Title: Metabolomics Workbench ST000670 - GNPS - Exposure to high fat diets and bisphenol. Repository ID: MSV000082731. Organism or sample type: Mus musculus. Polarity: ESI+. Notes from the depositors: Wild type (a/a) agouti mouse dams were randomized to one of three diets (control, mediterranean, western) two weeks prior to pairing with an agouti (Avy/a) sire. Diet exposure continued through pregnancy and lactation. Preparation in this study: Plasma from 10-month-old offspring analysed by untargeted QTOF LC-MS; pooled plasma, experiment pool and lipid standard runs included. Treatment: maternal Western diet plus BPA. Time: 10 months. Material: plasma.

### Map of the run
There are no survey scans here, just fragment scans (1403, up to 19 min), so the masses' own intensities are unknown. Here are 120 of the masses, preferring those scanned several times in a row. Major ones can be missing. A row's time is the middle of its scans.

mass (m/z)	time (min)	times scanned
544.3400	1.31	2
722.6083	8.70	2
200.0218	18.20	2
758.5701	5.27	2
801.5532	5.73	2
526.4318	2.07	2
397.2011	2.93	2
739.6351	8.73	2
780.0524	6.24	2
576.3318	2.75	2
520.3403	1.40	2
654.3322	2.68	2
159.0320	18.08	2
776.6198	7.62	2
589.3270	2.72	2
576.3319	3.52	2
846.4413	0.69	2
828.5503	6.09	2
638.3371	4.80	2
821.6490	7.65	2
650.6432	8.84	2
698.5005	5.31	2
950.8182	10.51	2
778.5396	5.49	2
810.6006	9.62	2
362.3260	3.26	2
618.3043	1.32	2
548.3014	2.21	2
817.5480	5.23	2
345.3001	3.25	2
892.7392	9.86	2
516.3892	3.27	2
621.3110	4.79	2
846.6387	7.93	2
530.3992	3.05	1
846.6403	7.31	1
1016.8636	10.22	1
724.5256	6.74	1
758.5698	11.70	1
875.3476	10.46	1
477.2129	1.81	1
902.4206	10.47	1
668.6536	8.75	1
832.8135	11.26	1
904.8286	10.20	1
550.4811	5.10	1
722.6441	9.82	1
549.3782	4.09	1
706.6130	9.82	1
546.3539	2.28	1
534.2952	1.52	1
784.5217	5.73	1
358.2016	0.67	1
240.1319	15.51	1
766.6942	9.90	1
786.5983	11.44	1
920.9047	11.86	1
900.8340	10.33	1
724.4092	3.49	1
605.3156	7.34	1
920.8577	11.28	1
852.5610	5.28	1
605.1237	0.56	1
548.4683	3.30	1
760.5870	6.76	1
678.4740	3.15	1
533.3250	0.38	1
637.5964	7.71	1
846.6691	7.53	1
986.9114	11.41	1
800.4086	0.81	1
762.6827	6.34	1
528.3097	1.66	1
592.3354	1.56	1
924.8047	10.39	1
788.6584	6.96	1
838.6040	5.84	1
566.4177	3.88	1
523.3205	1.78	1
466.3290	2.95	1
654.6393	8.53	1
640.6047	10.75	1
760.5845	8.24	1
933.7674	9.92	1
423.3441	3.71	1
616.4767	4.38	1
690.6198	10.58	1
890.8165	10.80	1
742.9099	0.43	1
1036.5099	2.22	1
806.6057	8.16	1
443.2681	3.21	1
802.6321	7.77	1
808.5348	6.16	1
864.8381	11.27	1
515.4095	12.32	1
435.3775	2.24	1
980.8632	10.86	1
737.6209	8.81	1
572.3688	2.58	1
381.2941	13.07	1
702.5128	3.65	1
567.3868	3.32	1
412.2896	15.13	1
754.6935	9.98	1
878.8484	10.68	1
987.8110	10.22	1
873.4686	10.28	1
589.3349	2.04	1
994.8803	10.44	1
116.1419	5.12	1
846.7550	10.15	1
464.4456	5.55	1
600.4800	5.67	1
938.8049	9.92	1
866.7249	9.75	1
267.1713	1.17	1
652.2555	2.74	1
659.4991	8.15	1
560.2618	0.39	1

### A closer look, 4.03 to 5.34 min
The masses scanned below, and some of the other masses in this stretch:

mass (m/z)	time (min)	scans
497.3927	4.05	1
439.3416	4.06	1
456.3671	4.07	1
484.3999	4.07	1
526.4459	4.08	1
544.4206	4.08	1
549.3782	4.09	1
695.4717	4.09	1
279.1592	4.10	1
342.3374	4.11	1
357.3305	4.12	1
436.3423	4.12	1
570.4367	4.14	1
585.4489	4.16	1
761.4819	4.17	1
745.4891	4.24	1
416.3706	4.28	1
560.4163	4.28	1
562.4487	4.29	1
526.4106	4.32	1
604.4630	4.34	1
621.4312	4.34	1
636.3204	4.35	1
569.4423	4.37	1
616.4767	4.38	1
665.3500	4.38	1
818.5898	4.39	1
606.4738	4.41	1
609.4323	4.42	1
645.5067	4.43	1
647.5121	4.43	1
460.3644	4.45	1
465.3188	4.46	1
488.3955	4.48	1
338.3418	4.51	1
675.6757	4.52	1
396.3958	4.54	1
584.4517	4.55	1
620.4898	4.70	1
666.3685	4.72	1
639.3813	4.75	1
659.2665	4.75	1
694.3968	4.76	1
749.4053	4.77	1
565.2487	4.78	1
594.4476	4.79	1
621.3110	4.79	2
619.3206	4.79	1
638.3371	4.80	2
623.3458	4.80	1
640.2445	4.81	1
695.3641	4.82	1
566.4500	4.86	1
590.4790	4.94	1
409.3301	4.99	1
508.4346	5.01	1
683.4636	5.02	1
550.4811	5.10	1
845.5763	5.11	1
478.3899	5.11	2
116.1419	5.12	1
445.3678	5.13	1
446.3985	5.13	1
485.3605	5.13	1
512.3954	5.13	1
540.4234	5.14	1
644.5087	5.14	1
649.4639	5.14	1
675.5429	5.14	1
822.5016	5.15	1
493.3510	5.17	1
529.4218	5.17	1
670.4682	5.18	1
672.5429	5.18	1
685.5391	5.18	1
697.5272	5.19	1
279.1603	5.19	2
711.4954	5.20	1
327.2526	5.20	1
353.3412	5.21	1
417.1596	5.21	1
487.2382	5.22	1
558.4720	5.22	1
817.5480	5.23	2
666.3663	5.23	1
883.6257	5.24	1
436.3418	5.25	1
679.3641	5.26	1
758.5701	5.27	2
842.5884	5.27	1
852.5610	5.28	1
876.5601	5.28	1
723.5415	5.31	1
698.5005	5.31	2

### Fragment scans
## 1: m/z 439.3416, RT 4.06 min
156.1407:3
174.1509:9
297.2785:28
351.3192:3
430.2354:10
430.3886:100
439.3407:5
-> Tentative composition C26H47O5+. This scan alone may not settle the call. Much of the strong signal is not assigned to this ion.

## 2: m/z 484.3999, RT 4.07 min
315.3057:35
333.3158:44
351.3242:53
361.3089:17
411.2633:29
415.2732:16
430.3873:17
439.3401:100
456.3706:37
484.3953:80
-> Mass differences fit C2H4 to 456.3706, C2H7N to 439.3401. Tentative formulas, best first: C28H54NO5+, score 0.54. If C28H54NO5+: fragment formulas: 456.3706 C26H50NO5+, 439.3401 C26H47O5+, 430.3873 C25H52NO4+, 351.3242 C23H43O2+, 333.3158 C23H41O+. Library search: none.

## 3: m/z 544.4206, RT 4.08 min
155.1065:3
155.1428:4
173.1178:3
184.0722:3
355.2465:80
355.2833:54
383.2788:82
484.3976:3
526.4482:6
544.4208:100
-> Tentative composition C30H58NO7+.
Peak formulas, by exact mass: 155.1428 C10H19O+; 173.1178 C9H17O3+; 355.2465 C20H35O5+; 355.2833 C21H39O4+; 383.2788 C22H39O5+; 544.4208 C30H58NO7+ precursor

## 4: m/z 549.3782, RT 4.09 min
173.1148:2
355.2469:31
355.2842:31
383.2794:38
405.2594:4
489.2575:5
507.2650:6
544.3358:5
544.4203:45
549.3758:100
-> The ion is C30H54NaO7+. Class: Glycerolipids. Another ion of the same compound would help confirm this.
Peak formulas, by exact mass: 405.2594 C22H38NaO5+; 549.3758 C30H54NaO7+ precursor

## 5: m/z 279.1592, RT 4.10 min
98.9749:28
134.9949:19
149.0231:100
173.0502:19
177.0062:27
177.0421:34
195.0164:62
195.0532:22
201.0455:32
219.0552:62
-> The ion is C16H23O4+. Possibly formed in the source. Much of the strong signal is not assigned to this ion.

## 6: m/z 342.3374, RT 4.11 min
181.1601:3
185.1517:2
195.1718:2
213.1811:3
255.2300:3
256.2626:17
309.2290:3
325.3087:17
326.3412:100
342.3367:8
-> The ion is C21H44NO2+.

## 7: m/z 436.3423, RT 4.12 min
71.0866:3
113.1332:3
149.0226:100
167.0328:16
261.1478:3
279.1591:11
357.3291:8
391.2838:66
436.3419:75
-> Likely formula C26H42O4 ([M+NH4]+, ion C26H46NO4+). Class: Benzene and substituted derivatives.
Peak formulas, by exact mass: 149.0226 C8H5O3+; 167.0328 C8H7O4+; 279.1591 C16H23O4+; 391.2838 C24H39O4+ (loss of C2H7N); 436.3419 C26H46NO4+ precursor

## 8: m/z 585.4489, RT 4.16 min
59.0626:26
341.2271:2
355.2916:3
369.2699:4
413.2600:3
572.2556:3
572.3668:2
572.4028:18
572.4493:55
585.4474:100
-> The ion is C32H61N2O7+. Another ion of the same compound would help confirm this.

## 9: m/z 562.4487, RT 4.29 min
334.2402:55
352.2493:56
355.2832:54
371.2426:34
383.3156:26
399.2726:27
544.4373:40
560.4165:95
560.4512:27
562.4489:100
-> Likely formula C31H63NO5S ([M+H]+, ion C31H64NO5S+). Class: Fatty Acyls. This scan alone may not settle the call.
Chance of each structure for C31H63NO5S [M+H]+: 3-hydroxy-2-(tetradecanoylamino)heptadecane-1-sulfonic acid, CCCCCCCCCCCCCCC(O)C(CS(=O)(=O)O)NC(=O)CCCCCCCCCCCCC 23%; 3-hydroxy-2-(pentadecanoylamino)hexadecane-1-sulfonic acid, CCCCCCCCCCCCCCC(=O)NC(CS(=O)(=O)O)C(O)CCCCCCCCCCCCC 14%; not listed 63%
Peak formulas, by exact mass: 334.2402 C17H36NO3S+; 352.2493 C17H38NO4S+; 355.2832 C21H39O4+; 383.3156 C23H43O4+; 544.4373 C31H62NO4S+ (loss of H2O); 562.4489 C31H64NO5S+ precursor

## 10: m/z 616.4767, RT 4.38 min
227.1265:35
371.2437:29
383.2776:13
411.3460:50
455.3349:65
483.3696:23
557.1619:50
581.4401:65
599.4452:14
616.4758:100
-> Tentative composition C34H66NO8+.
Peak formulas, by exact mass: 227.1265 C12H19O4+; 371.2437 C20H35O6+; 383.2776 C22H39O5+; 411.3460 C25H47O4+; 455.3349 C26H47O6+; 483.3696 C28H51O6+; 581.4401 C34H61O7+ (loss of H2O + NH3); 616.4758 C34H66NO8+ precursor

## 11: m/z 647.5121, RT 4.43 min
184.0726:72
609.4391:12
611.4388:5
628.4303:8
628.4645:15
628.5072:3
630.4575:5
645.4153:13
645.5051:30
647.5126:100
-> SM 30:1;O2, C35H71N2O6P, [M+H]+; sphingomyelin by its class-specific fragments.
Peak formulas, by exact mass: 184.0726 C5H15NO4P+; 647.5126 C35H72N2O6P+ precursor

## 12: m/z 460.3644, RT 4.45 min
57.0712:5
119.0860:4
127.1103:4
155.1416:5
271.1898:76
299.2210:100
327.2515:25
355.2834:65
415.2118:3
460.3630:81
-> Likely formula C25H46O6 ([M+NH4]+, ion C25H50NO6+). Class: Glycerolipids.
Peak formulas, by exact mass: 271.1898 C15H27O4+; 299.2210 C17H31O4+; 327.2515 C19H35O4+; 355.2834 C21H39O4+; 460.3630 C25H50NO6+ precursor

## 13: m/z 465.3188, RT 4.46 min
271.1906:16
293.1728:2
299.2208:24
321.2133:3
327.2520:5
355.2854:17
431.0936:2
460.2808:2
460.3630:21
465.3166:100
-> Comes out with scan 12, and the two masses fit one molecule, C25H46O6, as [M+NH4]+ there and [M+Na]+ here. That would make the ion C25H46NaO6+.
Peak formulas, by exact mass: 271.1906 C15H27O4+; 293.1728 C15H26NaO4+; 355.2854 C21H39O4+; 465.3166 C25H46NaO6+ precursor

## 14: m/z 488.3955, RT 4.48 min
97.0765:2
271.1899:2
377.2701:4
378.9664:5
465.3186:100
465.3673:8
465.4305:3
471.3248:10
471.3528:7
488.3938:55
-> Tentative composition C27H54NO6+. This spectrum alone may not be enough to confirm it. Much of the strong signal is not assigned to this ion.

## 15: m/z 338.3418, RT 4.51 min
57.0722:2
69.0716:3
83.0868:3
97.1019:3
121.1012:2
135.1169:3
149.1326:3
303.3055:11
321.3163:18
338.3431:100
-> FA 22:1 amide, C22H43NO, [M+H]+ (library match). Belongs to fatty acid amide.
Peak formulas, by exact mass: 83.0868 C6H11+; 97.1019 C7H13+; 121.1012 C9H13+; 135.1169 C10H15+; 149.1326 C11H17+; 303.3055 C22H39+ (loss of H2O + NH3); 321.3163 C22H41O+ (loss of NH3); 338.3431 C22H44NO+ precursor

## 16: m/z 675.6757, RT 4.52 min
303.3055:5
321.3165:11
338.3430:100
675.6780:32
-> Appears at about the same time as scan 15, and the two masses fit one molecule, C22H43NO, as [M+H]+ there and [2M+H]+ here. So this ion is probably C44H87N2O2+.
Peak formulas, by exact mass: 303.3055 C22H39+; 321.3165 C22H41O+; 338.3430 C22H44NO+; 675.6780 C44H87N2O2+ precursor

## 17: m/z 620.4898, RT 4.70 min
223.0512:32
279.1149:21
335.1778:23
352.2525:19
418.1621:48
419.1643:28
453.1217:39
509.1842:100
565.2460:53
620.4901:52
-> Tentative composition C34H70NO6S+. This scan alone may not settle the call. Much of the strong signal is not assigned to this ion.

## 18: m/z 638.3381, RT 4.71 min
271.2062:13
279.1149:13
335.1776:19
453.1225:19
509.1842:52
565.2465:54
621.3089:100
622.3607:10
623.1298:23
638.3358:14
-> Tentative composition C33H54NO7P2+.
Chance of each structure for C33H50O7P2 [M+NH4]+: CC(C)(C)c1ccc(OP2OCC3(CO2)COP(=O)(Oc2ccc(C(C)(C)C)cc2C(C)(C)C)OC3)c(C(C)(C)C)c1 39%; not listed 61%
Peak formulas, by exact mass: 271.2062 C19H27O+; 279.1149 C15H20O3P+; 453.1225 C21H27O7P2+; 509.1842 C25H35O7P2+; 565.2465 C29H43O7P2+ (loss of C4H11N); 621.3089 C33H51O7P2+ (loss of NH3); 638.3358 C33H54NO7P2+ precursor

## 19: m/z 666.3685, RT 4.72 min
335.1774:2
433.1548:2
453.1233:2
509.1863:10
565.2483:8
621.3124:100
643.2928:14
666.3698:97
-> Mass differences fit C2H7N to 621.3124. Tentative formulas, best first: C31H56NO14+, score 0.27. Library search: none.

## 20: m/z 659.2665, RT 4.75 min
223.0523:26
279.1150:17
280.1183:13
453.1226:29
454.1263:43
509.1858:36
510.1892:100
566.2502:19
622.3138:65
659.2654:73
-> Tentative composition C33H50KO7P2+.
Peak formulas, by exact mass: 454.1263 C23H29KO3P2+•; 510.1892 C27H37KO3P2+•; 566.2502 C31H45KO3P2+•; 659.2654 C33H50KO7P2+ precursor

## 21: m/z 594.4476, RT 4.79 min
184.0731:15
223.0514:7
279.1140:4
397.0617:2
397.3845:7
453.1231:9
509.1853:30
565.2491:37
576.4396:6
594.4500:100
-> lysophosphatidylcholine; LPC 23:0; C31H64NO7P; [M+H]+.
Peak formulas, by exact mass: 184.0731 C5H15NO4P+; 223.0514 C11H12O3P+; 279.1140 C15H20O3P+; 397.3845 C29H49+; 576.4396 C31H63NO6P+ (loss of H2O); 594.4500 C31H65NO7P+ precursor

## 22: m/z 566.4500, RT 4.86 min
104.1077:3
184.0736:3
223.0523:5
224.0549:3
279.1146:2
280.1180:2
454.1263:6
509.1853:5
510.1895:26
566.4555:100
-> Tentative composition C30H65NO6P+.

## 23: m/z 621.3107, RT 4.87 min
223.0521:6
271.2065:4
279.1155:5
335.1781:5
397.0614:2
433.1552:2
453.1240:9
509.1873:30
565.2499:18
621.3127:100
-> Likely formula C33H50O7P2 ([M+H]+, ion C33H51O7P2+). Class: Benzene and substituted derivatives.
Peak formulas, by exact mass: 223.0521 C11H12O3P+; 271.2065 C19H27O+; 397.0614 C17H19O7P2+; 433.1552 C19H31O7P2+; 453.1240 C21H27O7P2+; 509.1873 C25H35O7P2+; 565.2499 C29H43O7P2+ (loss of C4H8); 621.3127 C33H51O7P2+ precursor

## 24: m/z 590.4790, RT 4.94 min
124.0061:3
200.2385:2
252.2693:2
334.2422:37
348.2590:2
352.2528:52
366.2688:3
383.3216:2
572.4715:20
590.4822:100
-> Likely formula C33H67NO5S ([M+H]+, ion C33H68NO5S+). Class: Fatty Acyls.
Chance of each structure for C33H67NO5S [M+H]+: 2-(hexadecanoylamino)-3-hydroxyheptadecane-1-sulfonic acid, CCCCCCCCCCCCCCCC(=O)NC(CS(=O)(=O)O)C(O)CCCCCCCCCCCCCC 46%; CC(C)CCCCCCCCCCCCC(=O)NC(CS(=O)(=O)O)C(O)CCCCCCCCCCCC(C)C (in silico) 4%; not listed 50%
Peak formulas, by exact mass: 124.0061 C2H6NO3S+; 334.2422 C17H36NO3S+; 352.2528 C17H38NO4S+; 366.2688 C18H40NO4S+; 572.4715 C33H66NO4S+ (loss of H2O); 590.4822 C33H68NO5S+ precursor

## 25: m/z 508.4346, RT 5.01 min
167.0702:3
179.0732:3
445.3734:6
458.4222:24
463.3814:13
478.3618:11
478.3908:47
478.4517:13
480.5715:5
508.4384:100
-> Tentative formulas, best first: C31H58NO4+, score 0.44. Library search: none.

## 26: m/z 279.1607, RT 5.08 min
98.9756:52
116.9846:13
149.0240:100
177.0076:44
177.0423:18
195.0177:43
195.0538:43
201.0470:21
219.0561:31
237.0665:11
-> Likely formula C16H22O4 ([M+H]+, ion C16H23O4+). Much of the strong signal is not assigned to this ion.

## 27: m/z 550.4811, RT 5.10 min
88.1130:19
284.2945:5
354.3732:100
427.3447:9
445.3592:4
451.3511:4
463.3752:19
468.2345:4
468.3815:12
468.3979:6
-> By mass alone: 88.1130 C5H14N+. Tentative formulas, best first: C34H64NO4+, score 0.34. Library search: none.

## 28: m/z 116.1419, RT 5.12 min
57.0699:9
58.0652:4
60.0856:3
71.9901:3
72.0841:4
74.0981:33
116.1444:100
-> By mass alone: 58.0652 C3H8N+, 57.0699 C4H9+. Formula: undetermined. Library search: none.

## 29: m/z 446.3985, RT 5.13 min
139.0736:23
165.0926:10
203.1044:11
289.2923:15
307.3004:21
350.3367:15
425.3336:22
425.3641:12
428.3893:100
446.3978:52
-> Tentative composition C29H52NO2+.
Peak formulas, by exact mass: 307.3004 C21H39O+; 428.3893 C29H50NO+ (loss of H2O); 446.3978 C29H52NO2+ precursor

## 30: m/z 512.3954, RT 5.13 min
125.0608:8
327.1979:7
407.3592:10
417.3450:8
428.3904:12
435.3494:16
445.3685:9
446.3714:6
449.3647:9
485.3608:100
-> The ion is C29H54NO6+. This scan alone may not settle the call. Much of the strong signal is not assigned to this ion.

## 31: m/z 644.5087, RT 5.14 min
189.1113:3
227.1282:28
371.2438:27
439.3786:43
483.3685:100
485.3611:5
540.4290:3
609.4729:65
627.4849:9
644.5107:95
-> Tentative composition C36H70NO8+.
Peak formulas, by exact mass: 227.1282 C12H19O4+; 371.2438 C20H35O6+; 439.3786 C27H51O4+; 483.3685 C28H51O6+; 609.4729 C36H65O7+ (loss of H2O + NH3); 627.4849 C36H67O8+ (loss of NH3); 644.5107 C36H70NO8+ precursor

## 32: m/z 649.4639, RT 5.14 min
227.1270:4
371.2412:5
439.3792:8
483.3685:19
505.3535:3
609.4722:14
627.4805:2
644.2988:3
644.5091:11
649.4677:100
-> Likely formula C36H66O8 ([M+Na]+, ion C36H66NaO8+).
Peak formulas, by exact mass: 505.3535 C28H50NaO6+; 649.4677 C36H66NaO8+ precursor

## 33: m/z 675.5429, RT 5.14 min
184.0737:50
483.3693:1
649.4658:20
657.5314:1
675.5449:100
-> Lipid: SM 32:1;O2 (C37H75N2O6P, [M+H]+).
Peak formulas, by exact mass: 184.0737 C5H15NO4P+; 675.5449 C37H76N2O6P+ precursor

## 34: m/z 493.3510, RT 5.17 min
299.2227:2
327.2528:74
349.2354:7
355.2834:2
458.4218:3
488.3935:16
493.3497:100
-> Tentative composition C27H50NaO6+.
Peak formulas, by exact mass: 349.2354 C19H34NaO4+; 493.3497 C27H50NaO6+ precursor

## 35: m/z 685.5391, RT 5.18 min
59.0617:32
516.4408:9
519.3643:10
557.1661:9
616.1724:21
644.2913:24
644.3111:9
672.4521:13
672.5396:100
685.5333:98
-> Tentative composition C38H73N2O8+. Another ion of the same compound would help confirm this. Much of the strong signal is not assigned to this ion.

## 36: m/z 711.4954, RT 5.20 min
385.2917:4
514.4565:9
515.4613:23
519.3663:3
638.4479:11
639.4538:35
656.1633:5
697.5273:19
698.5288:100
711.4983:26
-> Tentative composition C40H72O8P+. Another ion of the same compound would help confirm this. Much of the strong signal is not assigned to this ion.

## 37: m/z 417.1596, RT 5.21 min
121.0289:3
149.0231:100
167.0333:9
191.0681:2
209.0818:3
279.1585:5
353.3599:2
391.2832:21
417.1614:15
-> Tentative formulas, best first: C20H25N4O4S+, score 0.26. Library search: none.

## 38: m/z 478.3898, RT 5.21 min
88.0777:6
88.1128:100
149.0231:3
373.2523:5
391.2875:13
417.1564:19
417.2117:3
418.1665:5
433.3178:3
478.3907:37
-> Tentative composition C29H52NO4+. This scan alone may not settle the call.
Peak formulas, by exact mass: 88.1128 C5H14N+; 391.2875 C24H39O4+ (loss of C5H13N); 478.3907 C29H52NO4+ precursor

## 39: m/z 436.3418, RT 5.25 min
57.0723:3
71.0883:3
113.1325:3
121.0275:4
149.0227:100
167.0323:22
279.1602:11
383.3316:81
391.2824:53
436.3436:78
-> Tentative composition C26H46NO4+.
Peak formulas, by exact mass: 121.0275 C7H5O2+; 149.0227 C8H5O3+; 279.1602 C16H23O4+; 391.2824 C24H39O4+ (loss of C2H7N); 436.3436 C26H46NO4+ precursor

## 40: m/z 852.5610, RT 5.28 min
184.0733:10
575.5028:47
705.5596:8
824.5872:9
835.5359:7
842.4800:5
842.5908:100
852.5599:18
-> [M+NH4]+ of PI 34:2, C43H79O13P (rule-based lipid annotation).
Peak formulas, by exact mass: 575.5028 C37H67O4+; 835.5359 C43H80O13P+ (loss of NH3); 852.5599 C43H83NO13P+ precursor

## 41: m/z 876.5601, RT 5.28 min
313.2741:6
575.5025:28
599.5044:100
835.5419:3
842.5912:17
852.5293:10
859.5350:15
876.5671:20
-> PI 36:4, C45H79O13P, [M+NH4]+; phosphatidylinositol by its class-specific fragments. Only the total of carbons and double bonds is known.
Peak formulas, by exact mass: 313.2741 C19H37O3+; 575.5025 C37H67O4+; 599.5044 C39H67O4+; 859.5350 C45H80O13P+ (loss of NH3); 876.5671 C45H83NO13P+ precursor

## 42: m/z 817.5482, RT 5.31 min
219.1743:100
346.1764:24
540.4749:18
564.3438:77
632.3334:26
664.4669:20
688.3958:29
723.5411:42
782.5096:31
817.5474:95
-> Likely formula C48H69N3O7 ([M+NH4]+, ion C48H73N4O7+). Class: Benzene and substituted derivatives.
Chance of each structure for C48H69N3O7 [M+NH4]+: CC(C)(C)c1cc(Cn2c(=O)n(Cc3cc(C(C)(C)C)c(O)c(C(C)(C)C)c3)c(=O)n(C(O)c3cc(C(C)(C)C)c(O)c(C(C)(C)C)c3)c2=O)cc(C(C)(C)C)c1O (in silico) 12%; CC(C)(C)c1cc(Cn2c(=O)n(Cc3cc(C(C)(C)C)c(O)c(C(C)(C)C)c3)c(=O)n(Cc3cc(C(C)(C)C)c(O)c(C(C)(C)CO)c3)c2=O)cc(C(C)(C)C)c1O (in silico) 4%; not listed 84%
Peak formulas, by exact mass: 219.1743 C15H23O+; 346.1764 C18H24N3O4+; 564.3438 C33H46N3O5+; 632.3334 C36H46N3O7+; 664.4669 C40H62N3O5+; 688.3958 C40H54N3O7+; 782.5096 C48H68N3O6+ (loss of H2O + NH3); 817.5474 C48H73N4O7+ precursor

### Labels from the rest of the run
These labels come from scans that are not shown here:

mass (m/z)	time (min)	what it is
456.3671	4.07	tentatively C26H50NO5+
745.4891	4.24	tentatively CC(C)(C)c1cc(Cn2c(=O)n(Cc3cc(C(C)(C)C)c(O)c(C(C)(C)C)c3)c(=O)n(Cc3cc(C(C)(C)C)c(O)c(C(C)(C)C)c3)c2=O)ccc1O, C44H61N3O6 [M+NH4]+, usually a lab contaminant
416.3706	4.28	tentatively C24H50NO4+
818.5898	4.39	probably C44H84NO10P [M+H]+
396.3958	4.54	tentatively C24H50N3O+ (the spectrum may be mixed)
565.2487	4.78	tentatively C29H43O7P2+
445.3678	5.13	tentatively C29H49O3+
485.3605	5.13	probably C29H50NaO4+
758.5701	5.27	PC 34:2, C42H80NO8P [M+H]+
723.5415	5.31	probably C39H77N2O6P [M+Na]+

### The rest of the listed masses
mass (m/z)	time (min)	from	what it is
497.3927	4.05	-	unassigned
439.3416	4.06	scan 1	tentatively C26H47O5+ (the spectrum may be mixed)
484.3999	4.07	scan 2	unassigned
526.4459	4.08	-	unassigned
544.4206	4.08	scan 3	tentatively C30H58NO7+
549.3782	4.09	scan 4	probably C30H54NaO7+
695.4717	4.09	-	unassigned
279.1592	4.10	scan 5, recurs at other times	probably C16H23O4+ (the spectrum may be mixed) (perhaps background, or a peak's tail)
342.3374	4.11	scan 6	probably C21H44NO2+
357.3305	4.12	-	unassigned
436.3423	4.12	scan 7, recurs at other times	probably C26H42O4 [M+NH4]+ (perhaps background, or a peak's tail)
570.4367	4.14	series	likely a PEG-type polymer or detergent, in a series 44.026 Da apart in neutral mass
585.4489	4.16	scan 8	probably C32H61N2O7+
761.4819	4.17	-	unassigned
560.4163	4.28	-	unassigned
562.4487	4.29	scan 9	probably C31H63NO5S [M+H]+
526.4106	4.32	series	likely a PEG-type polymer or detergent, in a series 44.026 Da apart in neutral mass
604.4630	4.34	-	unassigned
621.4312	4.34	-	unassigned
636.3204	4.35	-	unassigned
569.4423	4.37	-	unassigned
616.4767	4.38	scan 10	tentatively C34H66NO8+
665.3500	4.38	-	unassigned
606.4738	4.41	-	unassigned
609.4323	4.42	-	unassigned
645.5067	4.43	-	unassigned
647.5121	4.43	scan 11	SM 30:1;O2, C35H71N2O6P [M+H]+
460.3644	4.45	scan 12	probably C25H46O6 [M+NH4]+
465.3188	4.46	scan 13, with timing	probably [M+Na]+ of the molecule that gives 460.3644 (C25H46O6)
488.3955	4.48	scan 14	tentatively C27H54NO6+ (the spectrum may be mixed)
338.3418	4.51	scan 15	putatively FA 22:1 amide, C22H43NO [M+H]+, usually a lab contaminant
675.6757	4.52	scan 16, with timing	probably [2M+H]+ of the molecule that gives 338.3418 (putatively FA 22:1 amide), usually a lab contaminant
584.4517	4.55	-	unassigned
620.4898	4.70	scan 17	tentatively C34H70NO6S+ (the spectrum may be mixed)
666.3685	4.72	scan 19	unassigned
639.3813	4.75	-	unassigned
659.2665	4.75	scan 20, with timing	probably [M+K]+ of the molecule that gives 621.3110 (C33H50O7P2)
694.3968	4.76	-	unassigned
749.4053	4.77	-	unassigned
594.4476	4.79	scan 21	LPC 23:0, C31H64NO7P [M+H]+
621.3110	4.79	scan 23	probably C33H50O7P2 [M+H]+
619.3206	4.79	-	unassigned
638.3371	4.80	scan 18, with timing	probably [M+NH4]+ of the molecule that gives 621.3110 (C33H50O7P2)
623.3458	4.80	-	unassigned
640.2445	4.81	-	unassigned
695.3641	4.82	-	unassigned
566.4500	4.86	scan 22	tentatively C30H65NO6P+
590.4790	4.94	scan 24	probably C33H67NO5S [M+H]+
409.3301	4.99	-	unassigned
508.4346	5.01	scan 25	unassigned
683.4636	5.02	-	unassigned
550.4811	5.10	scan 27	unassigned
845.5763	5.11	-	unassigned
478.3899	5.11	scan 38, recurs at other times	tentatively C29H52NO4+ (perhaps background, or a peak's tail)
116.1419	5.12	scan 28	unassigned
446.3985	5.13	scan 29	tentatively C29H52NO2+
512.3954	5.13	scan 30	probably C29H54NO6+ (the spectrum may be mixed)
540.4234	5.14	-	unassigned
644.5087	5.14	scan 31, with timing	probably [M+NH4]+ of the molecule that gives 649.4639 (C36H66O8)
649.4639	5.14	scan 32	probably C36H66O8 [M+Na]+
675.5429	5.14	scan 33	SM 32:1;O2, C37H75N2O6P [M+H]+
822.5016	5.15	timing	probably [M+Na]+ of the molecule that gives 817.5480 (C48H69N3O7)
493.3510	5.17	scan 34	tentatively C27H50NaO6+
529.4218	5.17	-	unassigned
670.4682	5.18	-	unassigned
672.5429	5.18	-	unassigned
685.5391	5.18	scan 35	tentatively C38H73N2O8+ (the spectrum may be mixed)
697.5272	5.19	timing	probably [M+Na]+ of the molecule that gives 675.5429 (SM 32:1;O2)
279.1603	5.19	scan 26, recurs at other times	probably C16H22O4 [M+H]+ (the spectrum may be mixed) (perhaps background, or a peak's tail)
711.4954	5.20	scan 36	tentatively C40H72O8P+ (the spectrum may be mixed)
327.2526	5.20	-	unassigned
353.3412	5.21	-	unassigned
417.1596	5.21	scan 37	unassigned
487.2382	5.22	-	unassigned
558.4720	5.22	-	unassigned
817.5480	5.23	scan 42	probably C48H69N3O7 [M+NH4]+
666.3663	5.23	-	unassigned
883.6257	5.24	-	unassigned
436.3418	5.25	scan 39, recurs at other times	tentatively C26H46NO4+ (perhaps background, or a peak's tail)
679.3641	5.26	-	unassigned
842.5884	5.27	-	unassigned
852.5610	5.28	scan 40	PI 34:2, C43H79O13P [M+NH4]+
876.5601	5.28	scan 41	PI 36:4, C45H79O13P [M+NH4]+
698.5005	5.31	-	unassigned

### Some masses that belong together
- At 4.45 min, 2 masses probably come from one molecule, C25H46O6: 460.3644 [M+NH4]+ and 465.3188 [M+Na]+.
- At 4.51 min, 2 masses probably come from one molecule, putatively FA 22:1 amide (C22H43NO), usually a lab contaminant: 338.3418 [M+H]+ and 675.6757 [2M+H]+.
- At 4.79 min, 3 masses probably come from one molecule, C33H50O7P2: 621.3110 [M+H]+, 638.3371 [M+NH4]+ and 659.2665 [M+K]+.
- At 5.14 min, 2 masses probably come from one molecule, C36H66O8: 649.4639 [M+Na]+ and 644.5087 [M+NH4]+.
- At 5.14 min, 2 masses probably come from one molecule, SM 32:1;O2 (C37H75N2O6P): 675.5429 [M+H]+ and 697.5272 [M+Na]+.
- At 5.23 min, 2 masses probably come from one molecule, C48H69N3O7: 817.5480 [M+NH4]+ and 822.5016 [M+Na]+.